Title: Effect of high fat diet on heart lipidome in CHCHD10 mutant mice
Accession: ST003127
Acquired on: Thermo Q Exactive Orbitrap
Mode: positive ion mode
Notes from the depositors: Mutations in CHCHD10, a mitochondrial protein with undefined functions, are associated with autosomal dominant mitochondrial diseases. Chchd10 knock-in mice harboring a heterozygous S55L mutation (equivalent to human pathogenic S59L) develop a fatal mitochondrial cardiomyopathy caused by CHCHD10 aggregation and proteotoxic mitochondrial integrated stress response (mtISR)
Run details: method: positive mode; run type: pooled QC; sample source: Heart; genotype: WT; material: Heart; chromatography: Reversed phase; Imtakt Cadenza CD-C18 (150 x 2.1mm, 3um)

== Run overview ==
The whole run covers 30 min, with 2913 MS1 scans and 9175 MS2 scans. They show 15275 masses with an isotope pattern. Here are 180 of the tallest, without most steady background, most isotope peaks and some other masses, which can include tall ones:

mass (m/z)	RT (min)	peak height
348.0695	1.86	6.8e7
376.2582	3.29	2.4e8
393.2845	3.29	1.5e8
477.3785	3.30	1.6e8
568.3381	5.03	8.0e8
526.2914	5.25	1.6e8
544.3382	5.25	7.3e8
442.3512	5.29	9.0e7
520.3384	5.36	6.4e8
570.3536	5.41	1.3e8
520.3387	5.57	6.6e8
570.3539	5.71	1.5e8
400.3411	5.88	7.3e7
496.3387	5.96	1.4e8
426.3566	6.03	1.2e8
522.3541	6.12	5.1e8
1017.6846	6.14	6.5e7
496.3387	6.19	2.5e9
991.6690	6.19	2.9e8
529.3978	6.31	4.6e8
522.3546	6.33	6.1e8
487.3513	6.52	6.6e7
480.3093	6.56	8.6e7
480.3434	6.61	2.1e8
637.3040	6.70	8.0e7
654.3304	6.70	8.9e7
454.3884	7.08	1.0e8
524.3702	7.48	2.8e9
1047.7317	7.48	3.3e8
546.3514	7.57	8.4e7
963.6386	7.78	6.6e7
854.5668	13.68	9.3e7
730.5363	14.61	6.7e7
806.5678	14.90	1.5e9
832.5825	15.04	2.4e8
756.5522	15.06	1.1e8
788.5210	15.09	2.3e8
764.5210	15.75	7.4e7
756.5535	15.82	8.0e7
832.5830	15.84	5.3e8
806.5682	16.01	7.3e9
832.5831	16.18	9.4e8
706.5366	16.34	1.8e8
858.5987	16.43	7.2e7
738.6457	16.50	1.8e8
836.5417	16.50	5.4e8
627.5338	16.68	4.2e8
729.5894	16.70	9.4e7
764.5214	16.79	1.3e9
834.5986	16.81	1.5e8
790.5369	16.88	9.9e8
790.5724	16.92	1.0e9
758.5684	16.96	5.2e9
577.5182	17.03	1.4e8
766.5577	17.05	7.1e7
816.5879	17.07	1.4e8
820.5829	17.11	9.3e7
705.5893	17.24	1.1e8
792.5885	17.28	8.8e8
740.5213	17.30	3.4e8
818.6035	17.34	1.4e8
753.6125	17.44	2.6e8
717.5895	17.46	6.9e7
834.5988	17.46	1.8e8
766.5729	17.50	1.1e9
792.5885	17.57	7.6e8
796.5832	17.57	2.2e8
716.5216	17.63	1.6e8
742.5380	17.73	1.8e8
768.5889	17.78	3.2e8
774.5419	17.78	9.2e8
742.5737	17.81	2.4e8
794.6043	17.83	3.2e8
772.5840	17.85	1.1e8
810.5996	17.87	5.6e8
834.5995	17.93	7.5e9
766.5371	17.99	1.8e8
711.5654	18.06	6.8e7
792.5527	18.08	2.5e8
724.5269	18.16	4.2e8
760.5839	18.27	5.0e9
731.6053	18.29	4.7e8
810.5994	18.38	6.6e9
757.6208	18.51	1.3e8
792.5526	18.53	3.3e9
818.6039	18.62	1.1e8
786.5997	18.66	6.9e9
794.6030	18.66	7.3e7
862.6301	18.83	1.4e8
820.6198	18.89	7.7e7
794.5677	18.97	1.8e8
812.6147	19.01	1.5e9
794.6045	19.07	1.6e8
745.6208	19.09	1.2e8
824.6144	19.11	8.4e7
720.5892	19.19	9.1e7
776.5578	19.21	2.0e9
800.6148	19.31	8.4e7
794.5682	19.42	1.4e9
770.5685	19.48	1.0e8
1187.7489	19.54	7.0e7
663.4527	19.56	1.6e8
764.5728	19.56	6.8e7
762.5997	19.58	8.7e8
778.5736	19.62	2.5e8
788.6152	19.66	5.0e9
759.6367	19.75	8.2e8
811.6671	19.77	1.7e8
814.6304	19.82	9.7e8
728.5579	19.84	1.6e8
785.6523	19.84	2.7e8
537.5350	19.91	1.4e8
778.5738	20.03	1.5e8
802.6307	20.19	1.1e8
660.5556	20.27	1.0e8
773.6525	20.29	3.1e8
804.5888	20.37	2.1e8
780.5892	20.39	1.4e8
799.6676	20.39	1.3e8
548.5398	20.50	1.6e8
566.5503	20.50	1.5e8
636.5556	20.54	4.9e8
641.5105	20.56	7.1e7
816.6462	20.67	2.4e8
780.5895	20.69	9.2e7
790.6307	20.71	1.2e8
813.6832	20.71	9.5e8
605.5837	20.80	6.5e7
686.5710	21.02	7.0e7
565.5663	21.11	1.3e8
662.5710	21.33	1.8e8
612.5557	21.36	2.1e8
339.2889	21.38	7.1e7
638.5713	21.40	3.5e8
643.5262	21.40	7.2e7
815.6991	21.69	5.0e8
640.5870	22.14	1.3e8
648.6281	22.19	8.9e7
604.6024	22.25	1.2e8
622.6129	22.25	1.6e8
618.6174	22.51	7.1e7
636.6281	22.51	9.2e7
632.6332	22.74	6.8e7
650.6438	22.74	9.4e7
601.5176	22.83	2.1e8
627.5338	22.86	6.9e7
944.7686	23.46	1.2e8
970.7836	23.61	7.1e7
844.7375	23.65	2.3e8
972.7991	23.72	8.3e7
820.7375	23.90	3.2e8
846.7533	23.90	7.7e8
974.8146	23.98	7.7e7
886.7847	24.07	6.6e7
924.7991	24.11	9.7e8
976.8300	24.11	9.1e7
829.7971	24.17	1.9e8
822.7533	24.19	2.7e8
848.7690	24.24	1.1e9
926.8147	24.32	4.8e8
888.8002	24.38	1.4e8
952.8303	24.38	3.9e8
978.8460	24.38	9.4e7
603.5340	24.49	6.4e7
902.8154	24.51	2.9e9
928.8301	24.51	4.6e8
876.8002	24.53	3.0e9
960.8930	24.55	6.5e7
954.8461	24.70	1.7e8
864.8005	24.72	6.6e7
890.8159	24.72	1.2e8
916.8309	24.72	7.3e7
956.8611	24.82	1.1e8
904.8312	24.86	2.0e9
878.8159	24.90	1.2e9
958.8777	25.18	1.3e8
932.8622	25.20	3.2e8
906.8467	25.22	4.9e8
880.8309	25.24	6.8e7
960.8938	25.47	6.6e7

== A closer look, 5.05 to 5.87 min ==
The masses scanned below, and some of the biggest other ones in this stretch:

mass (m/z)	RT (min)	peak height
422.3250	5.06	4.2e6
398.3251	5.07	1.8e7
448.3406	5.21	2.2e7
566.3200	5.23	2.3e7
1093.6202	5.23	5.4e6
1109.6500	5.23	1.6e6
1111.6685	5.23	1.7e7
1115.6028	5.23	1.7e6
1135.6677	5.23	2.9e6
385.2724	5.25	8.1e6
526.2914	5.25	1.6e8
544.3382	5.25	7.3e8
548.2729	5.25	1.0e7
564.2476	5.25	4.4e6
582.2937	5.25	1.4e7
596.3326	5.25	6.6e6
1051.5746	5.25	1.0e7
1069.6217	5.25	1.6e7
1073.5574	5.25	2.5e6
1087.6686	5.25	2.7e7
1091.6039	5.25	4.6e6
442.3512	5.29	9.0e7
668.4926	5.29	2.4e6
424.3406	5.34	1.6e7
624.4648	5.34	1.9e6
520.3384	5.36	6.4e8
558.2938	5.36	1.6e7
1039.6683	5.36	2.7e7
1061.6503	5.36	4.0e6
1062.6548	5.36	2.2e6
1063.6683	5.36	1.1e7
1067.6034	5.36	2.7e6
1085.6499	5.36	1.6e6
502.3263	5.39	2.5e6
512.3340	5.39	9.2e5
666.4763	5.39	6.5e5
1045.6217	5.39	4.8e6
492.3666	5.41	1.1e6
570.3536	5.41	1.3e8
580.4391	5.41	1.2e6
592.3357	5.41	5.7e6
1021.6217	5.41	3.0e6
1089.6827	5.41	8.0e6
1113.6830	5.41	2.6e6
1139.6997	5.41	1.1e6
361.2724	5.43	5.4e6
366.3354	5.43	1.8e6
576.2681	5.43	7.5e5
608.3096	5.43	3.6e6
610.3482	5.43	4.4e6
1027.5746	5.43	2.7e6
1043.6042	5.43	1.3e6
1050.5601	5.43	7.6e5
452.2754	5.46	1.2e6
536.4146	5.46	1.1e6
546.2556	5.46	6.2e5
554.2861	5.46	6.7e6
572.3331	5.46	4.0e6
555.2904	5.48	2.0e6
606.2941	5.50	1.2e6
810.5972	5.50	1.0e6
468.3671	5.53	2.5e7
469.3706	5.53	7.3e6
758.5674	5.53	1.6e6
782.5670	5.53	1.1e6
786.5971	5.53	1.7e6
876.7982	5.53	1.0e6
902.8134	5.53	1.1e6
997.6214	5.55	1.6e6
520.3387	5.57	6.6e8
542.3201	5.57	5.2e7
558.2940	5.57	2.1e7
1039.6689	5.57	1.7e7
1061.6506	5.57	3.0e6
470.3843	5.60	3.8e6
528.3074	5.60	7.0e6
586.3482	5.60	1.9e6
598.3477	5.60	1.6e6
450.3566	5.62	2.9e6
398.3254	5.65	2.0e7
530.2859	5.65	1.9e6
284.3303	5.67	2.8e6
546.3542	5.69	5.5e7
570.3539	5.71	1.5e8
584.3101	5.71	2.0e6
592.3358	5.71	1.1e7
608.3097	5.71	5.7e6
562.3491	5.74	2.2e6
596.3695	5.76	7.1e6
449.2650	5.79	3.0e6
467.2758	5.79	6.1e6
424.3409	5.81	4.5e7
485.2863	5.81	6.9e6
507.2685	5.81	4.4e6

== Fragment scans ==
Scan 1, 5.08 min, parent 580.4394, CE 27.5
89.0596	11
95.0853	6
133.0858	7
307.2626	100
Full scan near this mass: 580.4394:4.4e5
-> C30H62NO9+; most likely C30H58O9 as [M+NH4]+. No structure assigned. Estimated probability 0.77.
Possible structures for C30H58O9 [M+NH4]+ (probability): CCCCCCC(O)CC=CCCCCCCCC(=O)OCCOCCOCCOCCOCCOCCO (in silico), p=14%; other, p=86%

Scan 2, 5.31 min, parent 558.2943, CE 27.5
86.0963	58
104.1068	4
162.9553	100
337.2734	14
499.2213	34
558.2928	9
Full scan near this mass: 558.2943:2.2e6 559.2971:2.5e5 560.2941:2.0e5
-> C26H50KNO7P+; most likely C26H50NO7P as [M+K]+. No structure assigned. Estimated probability 0.75.

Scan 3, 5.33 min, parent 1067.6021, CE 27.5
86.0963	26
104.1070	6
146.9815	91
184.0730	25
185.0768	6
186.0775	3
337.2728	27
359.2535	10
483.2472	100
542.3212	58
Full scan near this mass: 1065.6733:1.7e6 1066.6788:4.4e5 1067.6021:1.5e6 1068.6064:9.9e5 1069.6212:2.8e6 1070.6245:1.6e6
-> Fragments with one fitting formula: 104.1070 C5H14NO+, 86.0963 C5H12N+.

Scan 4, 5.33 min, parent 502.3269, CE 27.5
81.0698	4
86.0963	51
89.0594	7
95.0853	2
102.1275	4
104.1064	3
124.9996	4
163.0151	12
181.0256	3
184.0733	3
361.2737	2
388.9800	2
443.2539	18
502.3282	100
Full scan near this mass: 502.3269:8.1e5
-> Ion formula probably C26H49NO6P+. Estimated probability 0.87. Likely class: Glycerophospholipids.

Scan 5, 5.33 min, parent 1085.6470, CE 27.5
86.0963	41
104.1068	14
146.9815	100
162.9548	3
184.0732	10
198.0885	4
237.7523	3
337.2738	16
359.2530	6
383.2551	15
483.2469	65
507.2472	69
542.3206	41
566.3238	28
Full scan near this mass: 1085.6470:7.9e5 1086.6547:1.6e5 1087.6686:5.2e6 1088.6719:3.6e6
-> Fragments with one fitting formula: 104.1068 C5H14NO+, 86.0963 C5H12N+.

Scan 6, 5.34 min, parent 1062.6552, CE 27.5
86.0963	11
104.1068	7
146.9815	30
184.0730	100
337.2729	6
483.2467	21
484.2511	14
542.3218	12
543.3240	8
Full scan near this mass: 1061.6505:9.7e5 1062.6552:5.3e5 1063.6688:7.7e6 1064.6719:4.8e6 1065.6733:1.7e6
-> Ion formula probably C52H100N2NaO14P2+. The selected precursor is its M+1 isotope peak. Estimated probability 0.89.

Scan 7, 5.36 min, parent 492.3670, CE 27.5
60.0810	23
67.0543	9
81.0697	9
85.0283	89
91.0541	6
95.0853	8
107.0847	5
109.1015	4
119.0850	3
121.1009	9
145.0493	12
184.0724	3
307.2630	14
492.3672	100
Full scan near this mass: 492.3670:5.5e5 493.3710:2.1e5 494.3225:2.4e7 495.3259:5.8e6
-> Lipid: CAR 22:4;O (C29H49NO5, [M+H]+).

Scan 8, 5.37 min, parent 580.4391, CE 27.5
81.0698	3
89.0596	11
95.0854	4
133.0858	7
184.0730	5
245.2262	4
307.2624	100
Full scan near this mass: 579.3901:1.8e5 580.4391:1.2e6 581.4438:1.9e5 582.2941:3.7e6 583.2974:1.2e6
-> C30H62NO9+; most likely C30H58O9 as [M+NH4]+. No structure assigned. Estimated probability 0.78.
Possible structures for C30H58O9 [M+NH4]+ (probability): CCCCCCC(O)CC=CCCCCCCCC(=O)OCCOCCOCCOCCOCCOCCO (in silico), p=14%; other, p=86%

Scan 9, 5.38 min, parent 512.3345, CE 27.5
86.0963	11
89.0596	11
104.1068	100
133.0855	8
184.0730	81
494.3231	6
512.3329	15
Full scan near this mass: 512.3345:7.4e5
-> A weak lead: LPC 16:0;O, C24H50NO8P, [M+H]+. Estimated probability 0.97.

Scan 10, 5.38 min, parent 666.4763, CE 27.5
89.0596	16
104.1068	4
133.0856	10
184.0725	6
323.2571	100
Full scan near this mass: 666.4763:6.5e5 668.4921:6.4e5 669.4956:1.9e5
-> Ion formula probably C34H68NO11+. Estimated probability 0.74.
Possible structures for C34H64O11 [M+NH4]+ (probability): O=CCCCCCCCC=CCCCCCCCC(=O)OCCOCCOCCOCCOCCOCCOCCOCCO (in silico), p=7%; CCCCCC1OC1CC=CCCCCCCCC(=O)OCCOCCOCCOCCOCCOCCOCCOCCO (in silico), p=4%; other, p=89%

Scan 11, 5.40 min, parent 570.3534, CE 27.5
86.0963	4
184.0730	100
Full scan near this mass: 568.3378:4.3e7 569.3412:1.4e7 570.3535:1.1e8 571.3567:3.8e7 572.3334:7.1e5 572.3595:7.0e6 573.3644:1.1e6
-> The ion is C30H53NO7P+. Estimated probability 0.99. Likely class: Glycerophospholipids.

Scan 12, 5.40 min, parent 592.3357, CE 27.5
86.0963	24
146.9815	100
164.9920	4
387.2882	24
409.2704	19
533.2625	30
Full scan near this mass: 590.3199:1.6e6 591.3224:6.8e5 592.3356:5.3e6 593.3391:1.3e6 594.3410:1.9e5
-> Comes out with scan 11, and the two masses fit one molecule, C30H52NO7P, as [M+H]+ there and [M+Na]+ here. Likely the lipid LPC 22:5 (C30H52NO7P, [M+Na]+). Estimated probability 0.82.

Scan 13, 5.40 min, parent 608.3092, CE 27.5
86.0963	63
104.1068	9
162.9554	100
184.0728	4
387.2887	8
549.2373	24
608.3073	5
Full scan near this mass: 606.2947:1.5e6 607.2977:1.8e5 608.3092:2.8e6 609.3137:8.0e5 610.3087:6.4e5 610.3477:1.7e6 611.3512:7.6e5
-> Elutes with scan 12, and the two masses fit one molecule, C30H52NO7P, as [M+Na]+ there and [M+K]+ here. A weak lead: LPC 22:5, C30H52NO7P, [M+K]+. Estimated probability 0.57.

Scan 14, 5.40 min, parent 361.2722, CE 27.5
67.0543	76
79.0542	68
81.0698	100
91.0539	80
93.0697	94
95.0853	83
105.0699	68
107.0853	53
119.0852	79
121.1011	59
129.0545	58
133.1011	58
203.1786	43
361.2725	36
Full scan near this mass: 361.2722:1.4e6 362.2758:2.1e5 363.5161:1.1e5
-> The ion is C23H37O3+. Estimated probability 1.00.

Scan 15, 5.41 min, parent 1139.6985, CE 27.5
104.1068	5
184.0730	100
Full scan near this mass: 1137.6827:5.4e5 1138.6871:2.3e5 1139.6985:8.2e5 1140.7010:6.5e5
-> Elutes with scan 11, and the two masses fit one molecule, C30H52NO7P, as [M+H]+ there and [2M+H]+ here. That would make the ion C60H105N2O14P2+.

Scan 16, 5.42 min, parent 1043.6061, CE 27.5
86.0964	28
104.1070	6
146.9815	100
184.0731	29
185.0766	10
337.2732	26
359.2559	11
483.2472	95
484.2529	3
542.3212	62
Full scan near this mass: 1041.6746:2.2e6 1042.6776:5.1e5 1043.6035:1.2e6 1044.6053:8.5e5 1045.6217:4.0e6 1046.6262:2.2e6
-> Fragments with one fitting formula: 104.1070 C5H14NO+, 86.0964 C5H12N+.

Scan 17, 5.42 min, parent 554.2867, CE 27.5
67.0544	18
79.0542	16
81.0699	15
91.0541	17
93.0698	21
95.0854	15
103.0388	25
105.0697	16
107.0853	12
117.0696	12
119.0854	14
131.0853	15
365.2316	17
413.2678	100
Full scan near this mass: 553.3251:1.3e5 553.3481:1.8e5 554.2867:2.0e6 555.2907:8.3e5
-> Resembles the [M+H]+ spectrum of LPE 22:6 (m/z 526.2928); the precursor differs by +CO. Ion C28H45NO8P+, neutral C28H44NO8P. The link is tentative.

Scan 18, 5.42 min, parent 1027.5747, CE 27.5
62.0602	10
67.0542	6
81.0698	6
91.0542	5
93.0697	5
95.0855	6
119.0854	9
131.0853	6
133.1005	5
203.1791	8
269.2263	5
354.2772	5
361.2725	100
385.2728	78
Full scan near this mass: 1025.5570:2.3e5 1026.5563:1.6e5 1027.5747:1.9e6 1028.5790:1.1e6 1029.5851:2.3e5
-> Fragments with one fitting formula: 131.0853 C10H11+, 119.0854 C9H11+, 95.0855 C7H11+, 67.0542 C5H7+, 62.0602 C2H8NO+.

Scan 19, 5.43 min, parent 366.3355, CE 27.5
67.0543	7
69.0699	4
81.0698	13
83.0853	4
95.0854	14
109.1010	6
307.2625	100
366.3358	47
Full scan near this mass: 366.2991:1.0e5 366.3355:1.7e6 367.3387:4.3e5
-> The ion is C23H44NO2+. Estimated probability 1.00.

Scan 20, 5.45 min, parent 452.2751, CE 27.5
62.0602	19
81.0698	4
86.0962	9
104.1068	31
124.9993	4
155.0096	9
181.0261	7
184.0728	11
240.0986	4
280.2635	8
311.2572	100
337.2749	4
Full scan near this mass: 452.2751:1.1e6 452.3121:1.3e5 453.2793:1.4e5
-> The ion is C21H43NO7P+. Estimated probability 1.00. Likely class: Glycerophospholipids.

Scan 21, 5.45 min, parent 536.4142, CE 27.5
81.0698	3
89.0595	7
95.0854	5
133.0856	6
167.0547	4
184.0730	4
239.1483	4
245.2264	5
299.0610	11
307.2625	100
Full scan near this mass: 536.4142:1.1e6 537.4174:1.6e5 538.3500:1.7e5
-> Fragments with one fitting formula: 133.0856 C6H13O3+, 89.0595 C4H9O2+.

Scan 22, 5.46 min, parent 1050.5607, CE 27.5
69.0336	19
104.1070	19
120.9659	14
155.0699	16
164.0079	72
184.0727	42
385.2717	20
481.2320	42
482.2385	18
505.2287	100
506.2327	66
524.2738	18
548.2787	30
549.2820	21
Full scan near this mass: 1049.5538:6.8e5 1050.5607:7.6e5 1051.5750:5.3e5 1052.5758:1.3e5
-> Fragments with one fitting formula: 155.0699 C8H11O3+, 104.1070 C5H14NO+, 69.0336 C4H5O+. Possible markers: 104.1070 (choline).

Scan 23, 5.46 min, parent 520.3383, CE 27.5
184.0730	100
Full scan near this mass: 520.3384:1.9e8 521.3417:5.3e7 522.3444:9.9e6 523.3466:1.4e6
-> Comes out with scan 2, and the two masses fit one molecule, C26H50NO7P, as [M+K]+ there and [M+H]+ here. Likely the lipid LPC 18:2 (C26H50NO7P, [M+H]+). Estimated probability 0.84.

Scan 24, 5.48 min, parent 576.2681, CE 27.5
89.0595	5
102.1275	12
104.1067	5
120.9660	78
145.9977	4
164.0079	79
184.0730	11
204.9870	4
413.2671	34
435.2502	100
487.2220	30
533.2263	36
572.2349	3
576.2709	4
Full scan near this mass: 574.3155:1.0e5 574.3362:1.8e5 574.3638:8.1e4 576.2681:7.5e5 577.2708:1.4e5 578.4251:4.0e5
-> Appears at about the same time as scan 17, and together they fit one molecule, C28H44NO8P, as [M+H]+ there and [M+Na]+ here. From this scan alone: Losses from the precursor: C2H8NO4P to 435.2502. Fragments with one fitting formula: 102.1275 C6H16N+.

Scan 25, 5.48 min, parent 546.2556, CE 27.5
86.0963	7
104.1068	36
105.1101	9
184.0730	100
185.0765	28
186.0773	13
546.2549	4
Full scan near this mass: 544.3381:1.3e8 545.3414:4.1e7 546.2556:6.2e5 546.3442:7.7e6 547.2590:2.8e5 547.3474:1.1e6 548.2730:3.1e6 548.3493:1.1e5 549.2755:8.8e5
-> Fragments with one fitting formula: 104.1068 C5H14NO+, 86.0963 C5H12N+. Possible markers: 104.1068 (choline). The spectrum may be mixed.

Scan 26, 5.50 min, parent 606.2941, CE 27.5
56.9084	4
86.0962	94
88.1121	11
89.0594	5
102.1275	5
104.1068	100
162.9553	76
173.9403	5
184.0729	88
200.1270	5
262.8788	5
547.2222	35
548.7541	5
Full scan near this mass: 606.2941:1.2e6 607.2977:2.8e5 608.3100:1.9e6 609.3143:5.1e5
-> Likely the lipid LPC 22:6 (C30H50NO7P, [M+K]+). This ion alone may not settle the call. Estimated probability 0.73.

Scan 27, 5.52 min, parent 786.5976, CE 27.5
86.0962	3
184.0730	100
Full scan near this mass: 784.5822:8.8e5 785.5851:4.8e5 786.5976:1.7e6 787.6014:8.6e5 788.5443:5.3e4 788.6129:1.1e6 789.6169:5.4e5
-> The ion is C44H85NO8P+. Estimated probability 1.00. Likely class: Glycerophospholipids.

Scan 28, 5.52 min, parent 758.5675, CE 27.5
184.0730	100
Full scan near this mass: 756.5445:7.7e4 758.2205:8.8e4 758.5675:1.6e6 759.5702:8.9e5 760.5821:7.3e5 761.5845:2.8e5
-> Level 3: PC 34:2 | C42H80NO8P | [M+H]+.

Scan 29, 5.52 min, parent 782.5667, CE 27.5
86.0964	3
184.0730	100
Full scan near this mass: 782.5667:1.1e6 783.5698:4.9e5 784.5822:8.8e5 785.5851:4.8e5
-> C44H81NO8P+; most likely C44H80NO8P as [M+H]+. No structure assigned. Estimated probability 0.91. Likely class: Glycerophospholipids.

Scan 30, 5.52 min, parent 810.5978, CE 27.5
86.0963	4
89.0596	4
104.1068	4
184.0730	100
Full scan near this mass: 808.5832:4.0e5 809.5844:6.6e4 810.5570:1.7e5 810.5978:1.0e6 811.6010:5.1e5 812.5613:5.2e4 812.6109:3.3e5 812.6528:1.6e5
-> [M+H]+ of PC 38:4, C46H84NO8P. Estimated probability 0.98.

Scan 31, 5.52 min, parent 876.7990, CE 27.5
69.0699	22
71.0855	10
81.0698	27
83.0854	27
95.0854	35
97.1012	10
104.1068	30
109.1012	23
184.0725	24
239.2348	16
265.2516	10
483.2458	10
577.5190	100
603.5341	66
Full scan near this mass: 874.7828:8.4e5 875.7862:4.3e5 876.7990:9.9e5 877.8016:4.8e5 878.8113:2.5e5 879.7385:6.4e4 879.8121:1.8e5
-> The ion is C55H106NO6+. Estimated probability 0.99. Likely class: Glycerolipids.

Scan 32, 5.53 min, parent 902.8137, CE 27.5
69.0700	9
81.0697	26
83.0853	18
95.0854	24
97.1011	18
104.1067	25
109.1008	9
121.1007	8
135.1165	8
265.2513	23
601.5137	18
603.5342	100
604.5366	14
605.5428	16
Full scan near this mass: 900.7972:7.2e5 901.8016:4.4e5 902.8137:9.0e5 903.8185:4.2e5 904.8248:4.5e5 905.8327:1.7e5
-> The ion is C57H108NO6+. Estimated probability 1.00. Likely class: Glycerolipids.

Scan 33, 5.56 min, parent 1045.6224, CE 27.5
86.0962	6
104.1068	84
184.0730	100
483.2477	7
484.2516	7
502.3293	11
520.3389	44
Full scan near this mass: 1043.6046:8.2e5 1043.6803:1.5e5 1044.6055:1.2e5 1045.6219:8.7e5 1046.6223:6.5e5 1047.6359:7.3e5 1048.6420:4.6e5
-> Fragments with one fitting formula: 104.1068 C5H14NO+, 86.0962 C5H12N+. Possible markers: 104.1068 (choline).

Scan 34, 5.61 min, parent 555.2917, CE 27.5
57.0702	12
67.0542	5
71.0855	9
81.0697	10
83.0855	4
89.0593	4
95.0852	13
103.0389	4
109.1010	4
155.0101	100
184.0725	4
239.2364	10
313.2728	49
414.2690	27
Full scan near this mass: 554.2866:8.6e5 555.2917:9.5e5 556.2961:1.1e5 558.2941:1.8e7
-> Likely the lipid LPI 16:0 (C25H49O12P, [M+H-H2O]+). Estimated probability 0.80.

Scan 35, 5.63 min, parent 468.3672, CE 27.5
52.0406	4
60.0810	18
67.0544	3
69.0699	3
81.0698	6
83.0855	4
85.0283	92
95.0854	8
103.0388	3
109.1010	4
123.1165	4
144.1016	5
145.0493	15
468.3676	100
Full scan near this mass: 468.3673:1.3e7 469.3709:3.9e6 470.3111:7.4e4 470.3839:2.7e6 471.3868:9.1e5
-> CAR 20:2;O, C27H49NO5, [M+H]+; acylcarnitine by its class-specific fragments. The places of the oxygens and of any double bond are not determined.

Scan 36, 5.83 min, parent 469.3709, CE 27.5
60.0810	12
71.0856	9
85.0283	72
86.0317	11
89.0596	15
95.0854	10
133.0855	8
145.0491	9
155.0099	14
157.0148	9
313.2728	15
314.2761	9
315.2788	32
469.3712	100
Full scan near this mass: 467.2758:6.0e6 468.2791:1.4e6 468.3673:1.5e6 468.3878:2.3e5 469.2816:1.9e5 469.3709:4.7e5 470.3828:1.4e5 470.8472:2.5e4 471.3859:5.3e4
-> A weak lead: CAR 20:2;O, C27H49NO5, [M+H]+. The selected precursor is its M+1 isotope peak. Estimated probability 0.63.

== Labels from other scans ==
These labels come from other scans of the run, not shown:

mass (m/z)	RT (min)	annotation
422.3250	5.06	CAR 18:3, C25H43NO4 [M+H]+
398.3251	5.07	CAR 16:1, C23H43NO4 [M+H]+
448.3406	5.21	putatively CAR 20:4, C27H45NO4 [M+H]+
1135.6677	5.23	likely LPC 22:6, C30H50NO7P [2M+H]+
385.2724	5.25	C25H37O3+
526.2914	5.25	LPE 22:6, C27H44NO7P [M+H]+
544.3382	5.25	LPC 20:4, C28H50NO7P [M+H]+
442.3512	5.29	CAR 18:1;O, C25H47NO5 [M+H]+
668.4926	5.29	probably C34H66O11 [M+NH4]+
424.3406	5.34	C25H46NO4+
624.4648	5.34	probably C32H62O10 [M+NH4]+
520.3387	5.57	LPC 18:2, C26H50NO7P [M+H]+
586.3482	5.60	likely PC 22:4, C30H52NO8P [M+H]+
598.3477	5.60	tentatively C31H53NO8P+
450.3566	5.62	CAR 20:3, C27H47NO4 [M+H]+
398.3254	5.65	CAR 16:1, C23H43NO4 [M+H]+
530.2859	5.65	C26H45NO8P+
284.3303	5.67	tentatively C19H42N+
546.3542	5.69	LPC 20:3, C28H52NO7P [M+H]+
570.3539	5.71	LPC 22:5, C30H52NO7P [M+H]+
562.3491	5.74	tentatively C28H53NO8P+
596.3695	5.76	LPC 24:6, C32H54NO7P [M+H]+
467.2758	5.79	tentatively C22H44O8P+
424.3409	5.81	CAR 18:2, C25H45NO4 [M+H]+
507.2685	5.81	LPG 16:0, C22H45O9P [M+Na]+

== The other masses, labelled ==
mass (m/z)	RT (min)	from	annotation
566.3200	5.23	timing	probably [M+Na]+ of the molecule that gives 544.3382 (LPC 20:4)
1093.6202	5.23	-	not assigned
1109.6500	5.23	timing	probably [2M+Na]+ of the molecule that gives 544.3382 (LPC 20:4)
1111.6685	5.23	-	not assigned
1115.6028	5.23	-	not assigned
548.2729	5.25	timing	probably [M+Na]+ of the molecule that gives 526.2914 (LPE 22:6)
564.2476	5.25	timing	probably [M+K]+ of the molecule that gives 526.2914 (LPE 22:6)
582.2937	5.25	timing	probably [M+K]+ of the molecule that gives 544.3382 (LPC 20:4)
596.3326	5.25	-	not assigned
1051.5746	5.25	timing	probably [2M+H]+ of the molecule that gives 526.2914 (LPE 22:6)
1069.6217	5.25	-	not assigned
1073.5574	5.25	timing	probably [2M+Na]+ of the molecule that gives 526.2914 (LPE 22:6)
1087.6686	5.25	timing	probably [2M+H]+ of the molecule that gives 544.3382 (LPC 20:4)
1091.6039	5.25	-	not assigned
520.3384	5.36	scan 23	likely LPC 18:2, C26H50NO7P [M+H]+
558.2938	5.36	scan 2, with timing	probably [M+K]+ of the molecule that gives 520.3384 (likely LPC 18:2)
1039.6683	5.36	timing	probably [2M+H]+ of the molecule that gives 520.3384 (likely LPC 18:2)
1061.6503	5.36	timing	probably [2M+Na]+ of the molecule that gives 520.3384 (likely LPC 18:2)
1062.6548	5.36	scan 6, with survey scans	probably an isotope peak of 1061.6503
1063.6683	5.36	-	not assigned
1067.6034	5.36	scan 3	not assigned
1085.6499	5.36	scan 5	not assigned
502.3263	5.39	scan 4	tentatively C26H49NO6P+
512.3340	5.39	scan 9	tentatively LPC 16:0;O, C24H50NO8P [M+H]+
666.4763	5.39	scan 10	tentatively C34H68NO11+
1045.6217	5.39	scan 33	not assigned
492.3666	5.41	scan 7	CAR 22:4;O, C29H49NO5 [M+H]+
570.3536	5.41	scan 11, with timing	probably [M+H]+ of the molecule that gives 592.3357 (likely LPC 22:5)
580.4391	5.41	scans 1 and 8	probably C30H58O9 [M+NH4]+
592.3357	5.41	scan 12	likely LPC 22:5, C30H52NO7P [M+Na]+
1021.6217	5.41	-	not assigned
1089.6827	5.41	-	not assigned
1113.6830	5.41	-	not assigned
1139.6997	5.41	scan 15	tentatively C60H105N2O14P2+
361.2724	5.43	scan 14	C23H37O3+
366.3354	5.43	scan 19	C23H44NO2+
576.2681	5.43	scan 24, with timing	probably [M+Na]+ of the molecule that gives 554.2861 (C28H44NO8P)
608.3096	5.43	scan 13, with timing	probably [M+K]+ of the molecule that gives 592.3357 (likely LPC 22:5)
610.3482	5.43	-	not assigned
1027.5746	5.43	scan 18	not assigned
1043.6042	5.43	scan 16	not assigned
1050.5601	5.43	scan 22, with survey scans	probably an isotope peak of 1049.5558
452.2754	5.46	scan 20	C21H43NO7P+
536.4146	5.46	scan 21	not assigned
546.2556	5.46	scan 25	not assigned
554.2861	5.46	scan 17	probably C28H44NO8P [M+H]+
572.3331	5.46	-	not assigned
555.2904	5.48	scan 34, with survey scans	probably an isotope peak of 554.2861, and not the ion that its scan alone suggests
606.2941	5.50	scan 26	likely LPC 22:6, C30H50NO7P [M+K]+
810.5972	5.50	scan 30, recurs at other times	PC 38:4, C46H84NO8P [M+H]+ (perhaps background, or a peak's tail)
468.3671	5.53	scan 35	CAR 20:2;O, C27H49NO5 [M+H]+
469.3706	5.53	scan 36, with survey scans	probably an isotope peak of 468.3671
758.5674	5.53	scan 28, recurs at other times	PC 34:2, C42H80NO8P [M+H]+ (perhaps background, or a peak's tail)
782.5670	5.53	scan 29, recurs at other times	probably C44H80NO8P [M+H]+ (perhaps background, or a peak's tail)
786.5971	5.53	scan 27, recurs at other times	C44H85NO8P+ (perhaps background, or a peak's tail)
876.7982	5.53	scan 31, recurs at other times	C55H106NO6+ (perhaps background, or a peak's tail)
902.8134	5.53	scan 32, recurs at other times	C57H108NO6+ (perhaps background, or a peak's tail)
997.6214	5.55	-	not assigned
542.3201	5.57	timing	probably [M+Na]+ of the molecule that gives 520.3387 (LPC 18:2)
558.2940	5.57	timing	probably [M+K]+ of the molecule that gives 520.3387 (LPC 18:2)
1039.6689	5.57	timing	probably [2M+H]+ of the molecule that gives 520.3387 (LPC 18:2)
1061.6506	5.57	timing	probably [2M+Na]+ of the molecule that gives 520.3387 (LPC 18:2)
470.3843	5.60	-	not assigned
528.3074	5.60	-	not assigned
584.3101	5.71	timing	probably [M+K]+ of the molecule that gives 546.3542 (LPC 20:3)
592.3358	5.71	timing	probably [M+Na]+ of the molecule that gives 570.3539 (LPC 22:5)
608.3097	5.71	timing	probably [M+K]+ of the molecule that gives 570.3539 (LPC 22:5)
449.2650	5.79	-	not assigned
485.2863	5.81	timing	probably [M+H]+ of the molecule that gives 507.2685 (LPG 16:0)

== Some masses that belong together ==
- At 5.25 min, 5 masses probably come from one molecule, LPC 20:4 (C28H50NO7P): 544.3382 [M+H]+, 566.3200 [M+Na]+, 582.2937 [M+K]+, 1087.6686 [2M+H]+ and 1109.6500 [2M+Na]+.
- At 5.25 min, 5 masses probably come from one molecule, LPE 22:6 (C27H44NO7P): 526.2914 [M+H]+, 548.2729 [M+Na]+, 564.2476 [M+K]+, 1051.5746 [2M+H]+ and 1073.5574 [2M+Na]+.
- At 5.36 min, 4 masses probably come from one molecule, likely LPC 18:2 (C26H50NO7P): 520.3384 [M+H]+, 558.2938 [M+K]+, 1039.6683 [2M+H]+ and 1061.6503 [2M+Na]+.
- At 5.41 min, 3 masses probably come from one molecule, likely LPC 22:5 (C30H52NO7P): 592.3357 [M+Na]+, 570.3536 [M+H]+ and 608.3096 [M+K]+.
- At 5.46 min, 2 masses probably come from one molecule, C28H44NO8P: 554.2861 [M+H]+ and 576.2681 [M+Na]+.
- At 5.57 min, 5 masses probably come from one molecule, LPC 18:2 (C26H50NO7P): 520.3387 [M+H]+, 542.3201 [M+Na]+, 558.2940 [M+K]+, 1039.6689 [2M+H]+ and 1061.6506 [2M+Na]+.
- At 5.69 min, 2 masses probably come from one molecule, LPC 20:3 (C28H52NO7P): 546.3542 [M+H]+ and 584.3101 [M+K]+.
- At 5.71 min, 3 masses probably come from one molecule, LPC 22:5 (C30H52NO7P): 570.3539 [M+H]+, 592.3358 [M+Na]+ and 608.3097 [M+K]+.
- At 5.81 min, 2 masses probably come from one molecule, LPG 16:0 (C22H45O9P): 507.2685 [M+Na]+ and 485.2863 [M+H]+.